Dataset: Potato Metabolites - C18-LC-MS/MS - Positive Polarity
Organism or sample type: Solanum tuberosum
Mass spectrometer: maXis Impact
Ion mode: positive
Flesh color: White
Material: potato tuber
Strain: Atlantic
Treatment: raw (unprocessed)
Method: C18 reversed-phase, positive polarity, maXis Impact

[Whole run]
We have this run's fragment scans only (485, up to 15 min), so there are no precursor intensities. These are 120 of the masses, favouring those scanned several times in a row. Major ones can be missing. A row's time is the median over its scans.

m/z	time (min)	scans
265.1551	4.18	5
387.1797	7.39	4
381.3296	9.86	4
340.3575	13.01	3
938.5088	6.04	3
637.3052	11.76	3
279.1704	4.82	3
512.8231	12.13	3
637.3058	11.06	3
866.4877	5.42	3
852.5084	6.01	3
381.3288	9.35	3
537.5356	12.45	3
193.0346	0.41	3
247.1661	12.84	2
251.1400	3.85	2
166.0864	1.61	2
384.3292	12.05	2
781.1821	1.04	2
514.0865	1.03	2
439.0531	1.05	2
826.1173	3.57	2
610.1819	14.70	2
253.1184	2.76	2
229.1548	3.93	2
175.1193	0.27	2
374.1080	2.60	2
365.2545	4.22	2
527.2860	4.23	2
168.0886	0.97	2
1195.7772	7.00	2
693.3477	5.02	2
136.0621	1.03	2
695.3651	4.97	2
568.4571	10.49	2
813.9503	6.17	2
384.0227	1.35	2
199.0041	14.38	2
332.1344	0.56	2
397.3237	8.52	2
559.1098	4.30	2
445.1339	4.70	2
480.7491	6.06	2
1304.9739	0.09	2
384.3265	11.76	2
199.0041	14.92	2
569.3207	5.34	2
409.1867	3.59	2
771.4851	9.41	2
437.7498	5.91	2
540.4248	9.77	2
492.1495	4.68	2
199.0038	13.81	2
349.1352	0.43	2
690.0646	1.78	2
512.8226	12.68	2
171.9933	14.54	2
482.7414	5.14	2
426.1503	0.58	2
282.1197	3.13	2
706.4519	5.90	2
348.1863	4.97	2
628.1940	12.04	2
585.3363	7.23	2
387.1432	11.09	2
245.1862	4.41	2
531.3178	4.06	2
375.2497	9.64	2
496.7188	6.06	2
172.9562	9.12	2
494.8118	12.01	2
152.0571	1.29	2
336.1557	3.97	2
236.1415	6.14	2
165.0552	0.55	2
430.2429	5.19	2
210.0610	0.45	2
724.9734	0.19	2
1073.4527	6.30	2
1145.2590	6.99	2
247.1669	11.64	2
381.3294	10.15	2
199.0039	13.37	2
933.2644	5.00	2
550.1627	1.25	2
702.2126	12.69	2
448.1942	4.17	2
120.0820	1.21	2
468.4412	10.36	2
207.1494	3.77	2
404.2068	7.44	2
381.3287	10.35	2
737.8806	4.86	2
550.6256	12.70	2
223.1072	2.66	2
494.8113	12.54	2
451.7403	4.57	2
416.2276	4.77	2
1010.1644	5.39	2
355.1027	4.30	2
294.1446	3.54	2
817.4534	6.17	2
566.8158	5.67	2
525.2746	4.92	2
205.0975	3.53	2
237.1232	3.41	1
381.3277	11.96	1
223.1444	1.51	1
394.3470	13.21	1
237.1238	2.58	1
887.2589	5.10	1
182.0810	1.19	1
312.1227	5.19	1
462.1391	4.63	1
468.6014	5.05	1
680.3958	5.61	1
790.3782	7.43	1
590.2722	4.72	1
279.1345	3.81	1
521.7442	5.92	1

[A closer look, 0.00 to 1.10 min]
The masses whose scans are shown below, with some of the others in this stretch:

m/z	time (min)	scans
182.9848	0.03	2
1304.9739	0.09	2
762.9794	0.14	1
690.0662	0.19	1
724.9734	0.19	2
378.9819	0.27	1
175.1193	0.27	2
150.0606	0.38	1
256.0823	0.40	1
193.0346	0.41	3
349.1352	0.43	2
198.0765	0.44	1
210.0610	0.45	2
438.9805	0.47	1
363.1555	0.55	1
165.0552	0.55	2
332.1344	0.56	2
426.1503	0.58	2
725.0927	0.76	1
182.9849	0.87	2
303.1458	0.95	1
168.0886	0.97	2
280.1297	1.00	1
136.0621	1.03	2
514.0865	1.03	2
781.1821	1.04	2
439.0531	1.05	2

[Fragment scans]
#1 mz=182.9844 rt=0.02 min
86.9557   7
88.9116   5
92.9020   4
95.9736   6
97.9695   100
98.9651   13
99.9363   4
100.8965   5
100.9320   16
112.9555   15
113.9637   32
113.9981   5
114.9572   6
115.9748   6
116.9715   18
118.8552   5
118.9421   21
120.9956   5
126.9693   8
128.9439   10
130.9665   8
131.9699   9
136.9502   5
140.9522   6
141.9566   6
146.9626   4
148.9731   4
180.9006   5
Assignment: Likely inorganic or metal-containing ion. (p = 0.80)

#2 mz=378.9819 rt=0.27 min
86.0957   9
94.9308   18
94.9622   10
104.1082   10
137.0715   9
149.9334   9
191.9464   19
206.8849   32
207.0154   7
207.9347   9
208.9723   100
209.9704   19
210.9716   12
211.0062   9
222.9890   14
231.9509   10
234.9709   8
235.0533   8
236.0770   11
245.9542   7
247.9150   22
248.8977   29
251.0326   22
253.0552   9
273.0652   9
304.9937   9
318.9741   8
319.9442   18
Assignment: Low-mass fragments fit 104.1082 C5H14NO+, 86.0957 C5H12N+. No formula scored well. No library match.

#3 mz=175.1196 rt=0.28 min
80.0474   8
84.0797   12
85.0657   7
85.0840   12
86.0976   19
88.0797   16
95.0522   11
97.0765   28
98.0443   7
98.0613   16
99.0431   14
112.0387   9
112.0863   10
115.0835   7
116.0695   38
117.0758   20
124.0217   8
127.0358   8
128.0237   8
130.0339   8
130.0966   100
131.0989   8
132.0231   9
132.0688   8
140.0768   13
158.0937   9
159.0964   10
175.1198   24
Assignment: Tentatively Arginine, NC(N)=NCCCC(N)C(=O)O or a related isomer (C6H14N4O2, [M+H]+). (p = 0.54). Class: Carboxylic acids and derivatives. A better scan would help confirm this.
Chance of each structure for C6H14N4O2 [M+H]+: Arginine, NC(N)=NCCCC(N)C(=O)O, p=0.39; none of these, p=0.61
Fragment ions: 84.0797 C5H10N+ (CH5N3O2 lost); 86.0976 C5H12N+ (CH3N3O2 lost); 97.0765 C5H9N2+ (CH6N2O2 lost); 98.0613 C5H8NO+ (CH7N3O lost); 112.0863 C5H10N3+ (CH5NO2 lost); 130.0966 C5H12N3O+ (CH3NO lost); 158.0937 C6H12N3O2+ (NH3 lost); 175.1198 C6H15N4O2+ precursor

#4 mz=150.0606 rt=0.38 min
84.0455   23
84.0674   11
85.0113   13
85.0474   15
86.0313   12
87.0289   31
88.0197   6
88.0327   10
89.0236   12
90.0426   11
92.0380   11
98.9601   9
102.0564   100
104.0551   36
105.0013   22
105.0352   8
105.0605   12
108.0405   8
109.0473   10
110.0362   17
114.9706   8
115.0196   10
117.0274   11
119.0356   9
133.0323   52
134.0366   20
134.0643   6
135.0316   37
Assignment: Neutral losses: CH2O2 to 104.0551, CH4S to 102.0564. No formula scored well. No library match.

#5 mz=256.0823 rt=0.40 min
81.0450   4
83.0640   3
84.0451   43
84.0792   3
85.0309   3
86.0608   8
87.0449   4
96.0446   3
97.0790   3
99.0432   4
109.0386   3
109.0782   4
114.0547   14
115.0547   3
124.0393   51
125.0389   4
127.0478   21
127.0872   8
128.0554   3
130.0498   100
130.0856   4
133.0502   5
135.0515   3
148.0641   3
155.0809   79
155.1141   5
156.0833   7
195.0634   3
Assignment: [M+H]+ of C11H13NO6; best candidate, uncertain: ribosylnicotinic acid, O=C([O-])c1ccc[n+](C2OC(CO)C(O)C2O)c1. (p = 0.67).
Chance of each structure for C11H13NO6 [M+H]+: ribosylnicotinic acid, O=C([O-])c1ccc[n+](C2OC(CO)C(O)C2O)c1, p=0.67; none of these, p=0.33
Fragment ions: 84.0451 C4H6NO+ (C7H8O5 lost); 86.0608 C4H8NO+ (C7H6O5 lost); 114.0547 C5H8NO2+ (C6H6O4 lost); 124.0393 C6H6NO2+ (C5H8O4 lost); 130.0498 C5H8NO3+ (C6H6O3 lost); 133.0502 C5H9O4+ (C6H5NO2 lost)

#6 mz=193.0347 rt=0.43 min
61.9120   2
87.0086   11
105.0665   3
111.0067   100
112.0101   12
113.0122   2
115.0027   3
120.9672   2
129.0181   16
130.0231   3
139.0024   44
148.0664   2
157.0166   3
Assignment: [M+H]+ of C6H8O7, probably Citric acid, O=C(O)CC(O)(CC(=O)O)C(=O)O. (p = 0.84). Class: Carboxylic acids and derivatives.
Chance of each structure for C6H8O7 [M+H]+: Citric acid, O=C(O)CC(O)(CC(=O)O)C(=O)O, p=0.84; none of these, p=0.16
Fragment ions: 87.0086 C3H3O3+ (C3H6O4 lost); 111.0067 C5H3O3+; 129.0181 C5H5O4+ (CH2O2 + H2O lost)

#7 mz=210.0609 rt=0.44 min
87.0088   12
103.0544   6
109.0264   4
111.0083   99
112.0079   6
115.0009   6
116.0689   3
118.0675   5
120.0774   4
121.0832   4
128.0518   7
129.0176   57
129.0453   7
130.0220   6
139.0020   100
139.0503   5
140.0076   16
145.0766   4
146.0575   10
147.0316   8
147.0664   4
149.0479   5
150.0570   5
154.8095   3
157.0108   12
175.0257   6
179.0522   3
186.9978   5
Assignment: Comes out with scan 6, and the two masses fit one molecule, C6H8O7, as [M+H]+ there and [M+NH4]+ here. [M+NH4]+ of C6H8O7, probably Citric acid, O=C(O)CC(O)(CC(=O)O)C(=O)O. (p = 0.72). Class: Carboxylic acids and derivatives. A better scan would help confirm this.
Chance of each structure for C6H8O7 [M+NH4]+: Citric acid, O=C(O)CC(O)(CC(=O)O)C(=O)O, p=0.72; 2-(dioxiran-3-ylmethyl)-2-hydroxybutanedioic acid, O=C(O)CC(O)(CC1OO1)C(=O)O, p=0.04; 2-[(3R)-3,5,5-trihydroxy-2-oxooxolan-3-yl]acetic acid, O=C(O)CC1(O)CC(O)(O)OC1=O, p=0.03; 2-(1-hydroperoxyethenyl)-2-hydroxybutanedioic acid, C=C(OO)C(O)(CC(=O)O)C(=O)O, p=0.03; none of these, p=0.18
Fragment ions: 87.0088 C3H3O3+ (C3H9NO4 lost); 111.0083 C5H3O3+; 129.0176 C5H5O4+

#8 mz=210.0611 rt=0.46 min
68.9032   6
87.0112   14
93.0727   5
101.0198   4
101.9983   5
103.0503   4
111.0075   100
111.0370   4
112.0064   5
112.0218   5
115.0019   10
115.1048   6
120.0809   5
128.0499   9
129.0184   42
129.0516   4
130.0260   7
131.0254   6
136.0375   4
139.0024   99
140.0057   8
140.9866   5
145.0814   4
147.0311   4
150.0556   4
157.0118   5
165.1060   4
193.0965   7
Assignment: Appears at about the same time as scan 6, and the two masses fit one molecule, C6H8O7, as [M+H]+ there and [M+NH4]+ here. [M+NH4]+ of C6H8O7, probably Citric acid, O=C(O)CC(O)(CC(=O)O)C(=O)O. (p = 0.76). Class: Carboxylic acids and derivatives.
Chance of each structure for C6H8O7 [M+NH4]+: Citric acid, O=C(O)CC(O)(CC(=O)O)C(=O)O, p=0.76; none of these, p=0.24
Fragment ions: 111.0075 C5H3O3+; 115.0019 C4H3O4+; 129.0184 C5H5O4+

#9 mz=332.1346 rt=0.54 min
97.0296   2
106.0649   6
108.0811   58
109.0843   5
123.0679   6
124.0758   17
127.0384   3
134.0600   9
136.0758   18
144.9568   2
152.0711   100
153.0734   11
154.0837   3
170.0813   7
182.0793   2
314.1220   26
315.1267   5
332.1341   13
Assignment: Tentatively Pyridoxine + O-Hex, Cc1ncc(COC2OC(CO)C(O)C(O)C2O)c(CO)c1O or a related isomer (C14H21NO8, [M+H]+). (p = 0.67). Class: Pyridines and derivatives.
Chance of each structure for C14H21NO8 [M+H]+: Pyridoxine + O-Hex, Cc1ncc(COC2OC(CO)C(O)C(O)C2O)c(CO)c1O, p=0.24; Cc1ncc(COCC2OC(O)C(O)C(O)C2O)c(CO)c1O, p=0.06; Cc1ncc(COC2(CO)OC(CO)C(O)C2O)c(CO)c1O, p=0.04; none of these, p=0.66
Fragment ions: 106.0649 C7H8N+; 108.0811 C7H10N+; 124.0758 C7H10NO+; 134.0600 C8H8NO+ (C6H14O7 lost); 136.0758 C8H10NO+ (C6H12O7 lost); 152.0711 C8H10NO2+ (C6H12O6 lost); 170.0813 C8H12NO3+ (C6H10O5 lost); 314.1220 C14H20NO7+ (H2O lost); 332.1341 C14H22NO8+ precursor

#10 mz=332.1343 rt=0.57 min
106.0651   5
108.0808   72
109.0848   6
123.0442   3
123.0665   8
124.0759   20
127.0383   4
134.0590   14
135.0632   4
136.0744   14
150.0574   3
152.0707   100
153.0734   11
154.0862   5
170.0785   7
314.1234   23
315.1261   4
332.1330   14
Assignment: Tentatively Pyridoxine + O-Hex, Cc1ncc(COC2OC(CO)C(O)C(O)C2O)c(CO)c1O or a related isomer (C14H21NO8, [M+H]+). (p = 0.66).
Chance of each structure for C14H21NO8 [M+H]+: Pyridoxine + O-Hex, Cc1ncc(COC2OC(CO)C(O)C(O)C2O)c(CO)c1O, p=0.24; Cc1ncc(COCC2OC(O)C(O)C(O)C2O)c(CO)c1O, p=0.06; Cc1ncc(COC2(CO)OC(CO)C(O)C2O)c(CO)c1O, p=0.04; none of these, p=0.66
Fragment ions: 106.0651 C7H8N+; 108.0808 C7H10N+; 123.0665 C4H11O4+; 124.0759 C7H10NO+; 134.0590 C8H8NO+ (C6H14O7 lost); 152.0707 C8H10NO2+ (C6H12O6 lost); 154.0862 C8H12NO2+ (C6H10O6 lost); 314.1234 C14H20NO7+ (H2O lost); 332.1330 C14H22NO8+ precursor

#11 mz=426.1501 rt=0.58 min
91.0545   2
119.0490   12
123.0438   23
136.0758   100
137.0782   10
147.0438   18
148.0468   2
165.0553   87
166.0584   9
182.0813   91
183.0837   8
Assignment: Formula candidates: C18H24N3O9+ 0.23. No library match.

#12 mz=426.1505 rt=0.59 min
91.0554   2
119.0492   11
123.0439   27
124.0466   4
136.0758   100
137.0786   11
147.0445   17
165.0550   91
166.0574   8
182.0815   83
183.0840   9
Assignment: Formula candidates: C18H24N3O9+ 0.30. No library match.

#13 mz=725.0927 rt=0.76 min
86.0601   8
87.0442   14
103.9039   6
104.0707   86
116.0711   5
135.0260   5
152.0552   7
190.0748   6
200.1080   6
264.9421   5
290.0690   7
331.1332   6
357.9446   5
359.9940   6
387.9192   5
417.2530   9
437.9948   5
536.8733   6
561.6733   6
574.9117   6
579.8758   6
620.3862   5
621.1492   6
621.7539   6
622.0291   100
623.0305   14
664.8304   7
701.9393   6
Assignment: Low-mass fragments fit 116.0711 C5H10NO2+, 104.0707 C4H10NO2+, 87.0442 C4H7O2+, 86.0601 C4H8NO+. No formula scored well. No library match.

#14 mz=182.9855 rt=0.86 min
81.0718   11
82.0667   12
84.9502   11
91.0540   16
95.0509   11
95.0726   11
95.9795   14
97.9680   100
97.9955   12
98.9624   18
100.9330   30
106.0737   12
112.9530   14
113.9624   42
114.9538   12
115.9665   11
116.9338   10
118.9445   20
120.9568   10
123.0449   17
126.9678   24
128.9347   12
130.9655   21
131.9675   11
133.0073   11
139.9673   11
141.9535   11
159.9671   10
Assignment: Likely inorganic or metal-containing ion. A better scan would help confirm this. (p = 0.78)

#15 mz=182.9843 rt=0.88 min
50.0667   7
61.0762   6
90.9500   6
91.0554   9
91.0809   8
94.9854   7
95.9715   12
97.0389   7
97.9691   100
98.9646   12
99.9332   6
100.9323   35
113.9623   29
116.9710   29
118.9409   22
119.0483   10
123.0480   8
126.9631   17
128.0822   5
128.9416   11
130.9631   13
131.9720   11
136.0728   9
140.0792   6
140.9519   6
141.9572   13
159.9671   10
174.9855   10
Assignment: Likely inorganic or metal-containing ion. (p = 0.80)

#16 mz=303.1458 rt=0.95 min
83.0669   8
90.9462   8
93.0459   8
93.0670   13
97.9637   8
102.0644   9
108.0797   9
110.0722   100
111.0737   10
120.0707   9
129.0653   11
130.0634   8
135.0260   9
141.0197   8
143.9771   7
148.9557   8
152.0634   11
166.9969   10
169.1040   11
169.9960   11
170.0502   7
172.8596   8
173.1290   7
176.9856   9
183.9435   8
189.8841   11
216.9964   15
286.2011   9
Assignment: Formula candidates: C13H24N2O4P+ 0.32; C15H19N4O3+ 0.13. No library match.

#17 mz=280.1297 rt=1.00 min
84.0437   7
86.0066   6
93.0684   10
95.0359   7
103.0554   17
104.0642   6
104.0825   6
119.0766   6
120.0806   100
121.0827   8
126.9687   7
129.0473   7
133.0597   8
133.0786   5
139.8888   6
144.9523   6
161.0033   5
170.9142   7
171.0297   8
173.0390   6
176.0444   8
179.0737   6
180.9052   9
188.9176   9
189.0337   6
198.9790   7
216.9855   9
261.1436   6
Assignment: Likely formula C13H17N3O4 ([M+H]+, ion C13H18N3O4+). A better scan would help confirm this. (p = 0.74).
Chance of each structure for C13H17N3O4 [M+H]+: Phe-Asn, NC(=O)CC(NC(=O)C(N)Cc1ccccc1)C(=O)O, p=0.14; Phe-Gly-Gly, NC(Cc1ccccc1)C(=O)NCC(=O)NCC(=O)O, p=0.05; none of these, p=0.81
Fragment ions: 84.0437 C4H6NO+ (C9H12N2O3 lost); 103.0554 C8H7+ (C5H11N3O4 lost); 104.0825 C3H10N3O+ (C10H8O3 lost); 120.0806 C8H10N+ (C5H8N2O4 lost); 133.0597 C4H9N2O3+ (C9H9NO lost); 176.0444 C8H6N3O2+ (C5H12O2 lost)

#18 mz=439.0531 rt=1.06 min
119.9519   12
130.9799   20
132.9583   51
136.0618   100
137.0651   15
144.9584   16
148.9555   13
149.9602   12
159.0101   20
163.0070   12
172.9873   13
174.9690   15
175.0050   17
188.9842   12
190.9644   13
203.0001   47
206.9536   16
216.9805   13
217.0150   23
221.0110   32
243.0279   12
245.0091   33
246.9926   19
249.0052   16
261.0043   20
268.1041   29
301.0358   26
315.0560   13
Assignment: No formula scored well. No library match.

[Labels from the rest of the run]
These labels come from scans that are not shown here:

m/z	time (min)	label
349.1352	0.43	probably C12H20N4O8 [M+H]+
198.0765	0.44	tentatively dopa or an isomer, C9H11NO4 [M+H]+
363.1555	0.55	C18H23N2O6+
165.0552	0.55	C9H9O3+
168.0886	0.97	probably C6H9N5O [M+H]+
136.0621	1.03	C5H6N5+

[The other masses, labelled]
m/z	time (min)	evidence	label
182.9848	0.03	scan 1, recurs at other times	probably an inorganic or metal-containing ion (perhaps background, or a peak's tail)
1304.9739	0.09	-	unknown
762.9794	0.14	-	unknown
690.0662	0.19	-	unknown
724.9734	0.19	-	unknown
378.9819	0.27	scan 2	unknown
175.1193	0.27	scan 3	tentatively Arginine or an isomer, C6H14N4O2 [M+H]+
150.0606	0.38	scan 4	unknown
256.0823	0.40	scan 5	tentatively ribosylnicotinic acid, C11H13NO6 [M+H]+
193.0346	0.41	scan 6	likely Citric acid, C6H8O7 [M+H]+
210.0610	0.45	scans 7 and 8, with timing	probably [M+NH4]+ of the molecule that gives 193.0346 (likely Citric acid)
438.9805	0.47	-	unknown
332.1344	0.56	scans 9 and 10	tentatively Pyridoxine + O-Hex or an isomer, C14H21NO8 [M+H]+
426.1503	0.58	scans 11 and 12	unknown
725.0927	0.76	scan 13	unknown
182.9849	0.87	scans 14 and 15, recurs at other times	probably an inorganic or metal-containing ion (perhaps background, or a peak's tail)
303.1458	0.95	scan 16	unknown
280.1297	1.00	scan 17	probably C13H17N3O4 [M+H]+
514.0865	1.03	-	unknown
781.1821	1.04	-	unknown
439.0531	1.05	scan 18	unknown

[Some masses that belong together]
- At 0.41 min, 2 masses probably come from one molecule, likely Citric acid (C6H8O7): 193.0346 [M+H]+ and 210.0610 [M+NH4]+.